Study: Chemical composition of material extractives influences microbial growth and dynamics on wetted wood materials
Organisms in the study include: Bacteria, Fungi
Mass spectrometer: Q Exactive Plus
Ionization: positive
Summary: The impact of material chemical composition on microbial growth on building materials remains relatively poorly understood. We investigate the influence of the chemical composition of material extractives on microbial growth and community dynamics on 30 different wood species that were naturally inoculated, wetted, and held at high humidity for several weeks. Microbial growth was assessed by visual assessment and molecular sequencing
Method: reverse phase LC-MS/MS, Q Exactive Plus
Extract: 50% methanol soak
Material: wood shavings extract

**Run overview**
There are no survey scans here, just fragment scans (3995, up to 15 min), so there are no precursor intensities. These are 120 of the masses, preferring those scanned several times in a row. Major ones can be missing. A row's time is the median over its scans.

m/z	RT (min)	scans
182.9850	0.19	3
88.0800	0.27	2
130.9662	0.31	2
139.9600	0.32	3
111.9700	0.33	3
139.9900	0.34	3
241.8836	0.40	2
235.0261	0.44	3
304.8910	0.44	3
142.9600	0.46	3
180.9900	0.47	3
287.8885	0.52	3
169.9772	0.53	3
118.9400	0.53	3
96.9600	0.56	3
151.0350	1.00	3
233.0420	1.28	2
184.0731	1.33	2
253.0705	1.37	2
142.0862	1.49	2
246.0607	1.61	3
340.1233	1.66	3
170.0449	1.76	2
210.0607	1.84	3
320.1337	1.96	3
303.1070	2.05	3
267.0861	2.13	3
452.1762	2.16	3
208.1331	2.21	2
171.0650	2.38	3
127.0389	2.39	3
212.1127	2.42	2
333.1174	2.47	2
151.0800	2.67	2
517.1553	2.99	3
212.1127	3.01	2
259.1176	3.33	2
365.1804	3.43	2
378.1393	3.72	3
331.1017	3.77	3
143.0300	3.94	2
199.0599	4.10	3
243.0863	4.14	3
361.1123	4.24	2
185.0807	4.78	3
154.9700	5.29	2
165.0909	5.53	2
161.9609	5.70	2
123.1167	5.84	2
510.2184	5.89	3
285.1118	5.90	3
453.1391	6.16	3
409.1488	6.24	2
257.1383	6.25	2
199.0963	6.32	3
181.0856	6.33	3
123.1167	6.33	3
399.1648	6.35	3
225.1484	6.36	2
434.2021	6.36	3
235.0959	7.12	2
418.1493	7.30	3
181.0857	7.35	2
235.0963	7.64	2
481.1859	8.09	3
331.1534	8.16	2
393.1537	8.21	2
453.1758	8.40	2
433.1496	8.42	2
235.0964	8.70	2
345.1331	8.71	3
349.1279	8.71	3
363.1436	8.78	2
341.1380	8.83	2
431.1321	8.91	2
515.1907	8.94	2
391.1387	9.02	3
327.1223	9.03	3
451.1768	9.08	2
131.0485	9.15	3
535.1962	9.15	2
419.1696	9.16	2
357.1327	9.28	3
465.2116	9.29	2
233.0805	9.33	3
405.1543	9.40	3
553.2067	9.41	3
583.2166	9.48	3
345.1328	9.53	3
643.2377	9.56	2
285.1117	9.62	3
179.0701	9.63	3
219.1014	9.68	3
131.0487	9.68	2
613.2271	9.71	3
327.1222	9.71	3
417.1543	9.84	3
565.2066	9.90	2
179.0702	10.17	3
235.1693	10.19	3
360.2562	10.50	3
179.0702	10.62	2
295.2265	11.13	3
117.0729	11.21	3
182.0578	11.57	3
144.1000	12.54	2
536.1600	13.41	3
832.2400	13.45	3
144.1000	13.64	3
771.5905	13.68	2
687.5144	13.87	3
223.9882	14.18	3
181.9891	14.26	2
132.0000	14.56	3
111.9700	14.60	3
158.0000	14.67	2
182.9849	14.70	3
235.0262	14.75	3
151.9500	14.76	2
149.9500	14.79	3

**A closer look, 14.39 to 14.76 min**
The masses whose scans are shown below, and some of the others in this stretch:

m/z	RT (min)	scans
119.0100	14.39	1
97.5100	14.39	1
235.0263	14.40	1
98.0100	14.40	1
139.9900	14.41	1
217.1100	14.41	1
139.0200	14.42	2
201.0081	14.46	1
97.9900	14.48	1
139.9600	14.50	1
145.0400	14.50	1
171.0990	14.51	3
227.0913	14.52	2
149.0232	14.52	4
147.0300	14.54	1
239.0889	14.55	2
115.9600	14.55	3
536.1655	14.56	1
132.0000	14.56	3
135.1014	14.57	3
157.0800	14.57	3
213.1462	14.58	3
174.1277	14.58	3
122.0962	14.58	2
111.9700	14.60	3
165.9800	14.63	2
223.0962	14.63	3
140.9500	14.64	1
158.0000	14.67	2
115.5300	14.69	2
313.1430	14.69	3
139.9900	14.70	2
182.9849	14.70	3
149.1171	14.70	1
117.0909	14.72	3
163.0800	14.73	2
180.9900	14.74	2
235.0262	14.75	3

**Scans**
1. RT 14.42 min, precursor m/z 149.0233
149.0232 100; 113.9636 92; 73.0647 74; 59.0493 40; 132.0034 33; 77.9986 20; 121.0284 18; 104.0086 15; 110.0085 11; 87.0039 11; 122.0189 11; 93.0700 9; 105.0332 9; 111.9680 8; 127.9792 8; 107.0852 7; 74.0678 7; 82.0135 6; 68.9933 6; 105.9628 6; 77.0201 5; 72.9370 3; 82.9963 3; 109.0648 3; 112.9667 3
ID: Tentative composition C8H5O3+. A better scan would help confirm this. Much of the strong signal is not assigned to this ion.

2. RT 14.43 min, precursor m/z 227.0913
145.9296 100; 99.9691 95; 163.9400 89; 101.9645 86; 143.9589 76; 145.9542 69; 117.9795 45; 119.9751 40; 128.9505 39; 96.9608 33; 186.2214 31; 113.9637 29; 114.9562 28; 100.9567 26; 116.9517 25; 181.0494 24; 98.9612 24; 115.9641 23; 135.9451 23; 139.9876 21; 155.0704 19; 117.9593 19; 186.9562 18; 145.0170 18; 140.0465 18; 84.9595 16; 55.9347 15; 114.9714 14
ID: Ion C11H15O5+, likely [M+H]+ of C11H14O5; structure open. Much of the strong signal is not assigned to this ion.

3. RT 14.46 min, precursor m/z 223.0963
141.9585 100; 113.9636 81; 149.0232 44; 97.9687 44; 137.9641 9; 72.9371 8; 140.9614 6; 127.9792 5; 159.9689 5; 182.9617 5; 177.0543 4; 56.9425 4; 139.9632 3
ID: [M+H]+ of C12H14O4, probably Diethyl phthalate, CCOC(=O)c1ccccc1C(=O)OCC. Much of the strong signal is not assigned to this ion.

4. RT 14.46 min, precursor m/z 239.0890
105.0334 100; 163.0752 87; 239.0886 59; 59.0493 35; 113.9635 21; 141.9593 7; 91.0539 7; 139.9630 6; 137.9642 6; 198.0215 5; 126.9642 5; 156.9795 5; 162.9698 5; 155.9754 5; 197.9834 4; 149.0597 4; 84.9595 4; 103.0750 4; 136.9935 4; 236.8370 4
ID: [M+Na]+ of C10H16O5; best candidate, uncertain: Lactone G (AA-DEG), O=C1CCCCC(=O)OCCOCCO1. Another ion of the same compound would help confirm this.
Annotated peaks: 59.0493 = C3H7O+; 91.0539 = C7H7+; 103.0750 = C5H11O2+; 105.0334 = C7H5O+; 126.9642 = C2NaO5+; 149.0597 = C9H9O2+; 163.0752 = C10H11O2+; 239.0886 = C10H16NaO5+ (precursor)

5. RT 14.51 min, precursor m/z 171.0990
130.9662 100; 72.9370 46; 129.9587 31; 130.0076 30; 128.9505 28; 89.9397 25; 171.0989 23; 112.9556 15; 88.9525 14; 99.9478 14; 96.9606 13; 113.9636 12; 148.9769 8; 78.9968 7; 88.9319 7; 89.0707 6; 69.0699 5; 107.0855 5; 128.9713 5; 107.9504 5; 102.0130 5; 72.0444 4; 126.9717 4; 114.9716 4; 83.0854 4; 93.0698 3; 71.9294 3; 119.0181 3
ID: Ion formula C7H16NaO3+; adduct and structure open. Another ion of the same compound would help confirm this. Much of the strong signal is not assigned to this ion.

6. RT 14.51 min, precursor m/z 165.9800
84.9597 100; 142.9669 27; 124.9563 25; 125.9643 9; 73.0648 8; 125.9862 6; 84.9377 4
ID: Reads as inorganic or metal-containing ion.

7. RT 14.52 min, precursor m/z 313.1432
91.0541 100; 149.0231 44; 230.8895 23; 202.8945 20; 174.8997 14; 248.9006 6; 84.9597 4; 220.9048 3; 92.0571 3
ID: [M+H]+ of C19H20O4; a weak lead is Benzyl butyl phthalate, CCCCOC(=O)c1ccccc1C(=O)OCc1ccccc1 or something close to it. Class: Benzene and substituted derivatives.
Annotated peaks: 91.0541 = C7H7+; 149.0231 = C8H5O3+

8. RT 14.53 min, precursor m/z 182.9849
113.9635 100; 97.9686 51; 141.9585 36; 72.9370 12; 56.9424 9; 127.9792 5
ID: Reads as inorganic or metal-containing ion.

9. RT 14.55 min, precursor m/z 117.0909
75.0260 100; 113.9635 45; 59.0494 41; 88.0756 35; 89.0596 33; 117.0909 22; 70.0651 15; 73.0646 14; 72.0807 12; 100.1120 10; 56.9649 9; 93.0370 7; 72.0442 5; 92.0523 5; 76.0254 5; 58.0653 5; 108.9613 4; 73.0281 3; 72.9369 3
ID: Precursor loses C2H4 to 89.0596. Fragments with one fitting formula: 89.0596 C4H9O2+, 88.0756 C4H10NO+, 72.0807 C4H10N+, 72.0442 C3H6NO+, 70.0651 C4H8N+, 59.0494 C3H7O+.

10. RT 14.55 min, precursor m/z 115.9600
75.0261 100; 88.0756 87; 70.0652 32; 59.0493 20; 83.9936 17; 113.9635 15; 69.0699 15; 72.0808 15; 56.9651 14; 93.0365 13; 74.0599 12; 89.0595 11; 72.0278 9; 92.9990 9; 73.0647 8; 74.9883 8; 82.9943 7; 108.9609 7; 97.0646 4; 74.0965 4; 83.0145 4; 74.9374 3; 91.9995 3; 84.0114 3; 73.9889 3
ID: Unknown.

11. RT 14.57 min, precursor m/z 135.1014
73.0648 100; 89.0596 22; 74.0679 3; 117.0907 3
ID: [M+H]+ of C6H14O3, probably 2-(2-Ethoxyethoxy)ethanol, CCOCCOCCO.
Annotated peaks: 73.0648 = C4H9O+ (loss of C2H6O2); 89.0596 = C4H9O2+ (loss of C2H6O)
Candidates for C6H14O3 [M+H]+, with the chance of each: 2-(2-Ethoxyethoxy)ethanol, CCOCCOCCO: 80%; other: 20%

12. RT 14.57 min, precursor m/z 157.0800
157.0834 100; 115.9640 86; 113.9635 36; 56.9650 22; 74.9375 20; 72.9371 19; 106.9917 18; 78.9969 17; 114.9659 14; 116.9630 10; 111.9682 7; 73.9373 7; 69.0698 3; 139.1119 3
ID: Reads as inorganic or metal-containing ion. A better scan would help confirm this.

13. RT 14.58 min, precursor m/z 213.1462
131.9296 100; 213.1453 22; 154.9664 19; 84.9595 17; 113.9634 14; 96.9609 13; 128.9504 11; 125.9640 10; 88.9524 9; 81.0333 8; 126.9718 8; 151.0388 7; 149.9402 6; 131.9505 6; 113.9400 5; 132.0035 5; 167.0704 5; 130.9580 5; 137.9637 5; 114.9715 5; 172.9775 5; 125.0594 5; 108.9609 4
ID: Ion formula C10H22NaO3+; adduct and structure open. Another ion of the same compound would help confirm this. Much of the strong signal is not assigned to this ion.

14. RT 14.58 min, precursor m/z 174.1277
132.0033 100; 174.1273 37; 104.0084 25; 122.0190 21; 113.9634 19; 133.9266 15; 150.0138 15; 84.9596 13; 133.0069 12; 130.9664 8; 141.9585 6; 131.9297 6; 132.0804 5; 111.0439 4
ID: Tentative composition C12H16N+. The call may need more than this one scan. Much of the strong signal is not assigned to this ion.

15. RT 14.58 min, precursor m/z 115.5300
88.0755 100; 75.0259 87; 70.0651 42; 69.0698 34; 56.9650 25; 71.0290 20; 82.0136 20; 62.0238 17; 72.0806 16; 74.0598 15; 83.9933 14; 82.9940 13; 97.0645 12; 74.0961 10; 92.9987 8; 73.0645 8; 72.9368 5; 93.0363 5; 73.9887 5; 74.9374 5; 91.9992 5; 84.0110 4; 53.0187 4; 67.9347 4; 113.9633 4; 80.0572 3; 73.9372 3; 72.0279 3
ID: Unknown.

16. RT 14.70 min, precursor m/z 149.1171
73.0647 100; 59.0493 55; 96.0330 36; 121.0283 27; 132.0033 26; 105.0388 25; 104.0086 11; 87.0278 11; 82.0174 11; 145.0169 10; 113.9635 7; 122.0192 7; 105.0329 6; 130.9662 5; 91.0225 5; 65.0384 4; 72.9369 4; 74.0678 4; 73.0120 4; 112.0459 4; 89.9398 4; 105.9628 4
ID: Ion C7H17O3+, likely [M+H]+ of C7H16O3; structure open.

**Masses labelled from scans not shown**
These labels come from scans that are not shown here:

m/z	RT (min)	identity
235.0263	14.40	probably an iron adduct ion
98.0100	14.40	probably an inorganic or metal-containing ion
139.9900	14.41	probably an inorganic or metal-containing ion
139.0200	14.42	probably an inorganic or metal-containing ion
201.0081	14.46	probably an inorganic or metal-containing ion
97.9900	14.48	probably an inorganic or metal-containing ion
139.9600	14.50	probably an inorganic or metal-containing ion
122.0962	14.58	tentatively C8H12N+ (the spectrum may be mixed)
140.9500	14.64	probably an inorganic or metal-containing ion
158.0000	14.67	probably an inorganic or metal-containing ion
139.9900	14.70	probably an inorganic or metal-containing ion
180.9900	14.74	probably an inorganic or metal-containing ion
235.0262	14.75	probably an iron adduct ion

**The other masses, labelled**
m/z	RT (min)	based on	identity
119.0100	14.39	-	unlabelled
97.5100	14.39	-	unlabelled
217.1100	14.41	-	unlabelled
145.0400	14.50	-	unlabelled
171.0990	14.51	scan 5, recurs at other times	probably C7H16NaO3+ (the spectrum may be mixed) (perhaps background, or a peak's tail)
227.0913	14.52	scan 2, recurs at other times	probably C11H14O5 [M+H]+ (the spectrum may be mixed) (perhaps background, or a peak's tail)
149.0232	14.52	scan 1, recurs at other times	tentatively C8H5O3+ (the spectrum may be mixed) (perhaps background, or a peak's tail)
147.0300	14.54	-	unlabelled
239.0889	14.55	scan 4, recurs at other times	tentatively Lactone G (AA-DEG), C10H16O5 [M+Na]+, usually a lab contaminant (perhaps background, or a peak's tail)
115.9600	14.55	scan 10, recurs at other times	unlabelled (perhaps background, or a peak's tail)
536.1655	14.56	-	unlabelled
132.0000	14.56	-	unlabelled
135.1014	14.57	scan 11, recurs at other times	likely 2-(2-Ethoxyethoxy)ethanol, C6H14O3 [M+H]+, usually a lab contaminant (perhaps background, or a peak's tail)
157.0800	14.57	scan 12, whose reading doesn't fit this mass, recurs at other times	unlabelled (perhaps background, or a peak's tail)
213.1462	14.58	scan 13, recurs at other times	probably C10H22NaO3+ (the spectrum may be mixed) (perhaps background, or a peak's tail)
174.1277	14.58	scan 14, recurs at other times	tentatively C12H16N+ (the spectrum may be mixed) (perhaps background, or a peak's tail)
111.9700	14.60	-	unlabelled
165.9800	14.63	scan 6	probably an inorganic or metal-containing ion
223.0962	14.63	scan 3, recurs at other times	likely Diethyl phthalate, C12H14O4 [M+H]+ (the spectrum may be mixed), usually a lab contaminant (perhaps background, or a peak's tail)
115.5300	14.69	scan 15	unlabelled
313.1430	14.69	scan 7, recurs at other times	tentatively Benzyl butyl phthalate or an isomer, C19H20O4 [M+H]+, usually a lab contaminant (perhaps background, or a peak's tail)
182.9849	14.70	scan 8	probably an inorganic or metal-containing ion
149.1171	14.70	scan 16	probably C7H16O3 [M+H]+
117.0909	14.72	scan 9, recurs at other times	unlabelled (perhaps background, or a peak's tail)
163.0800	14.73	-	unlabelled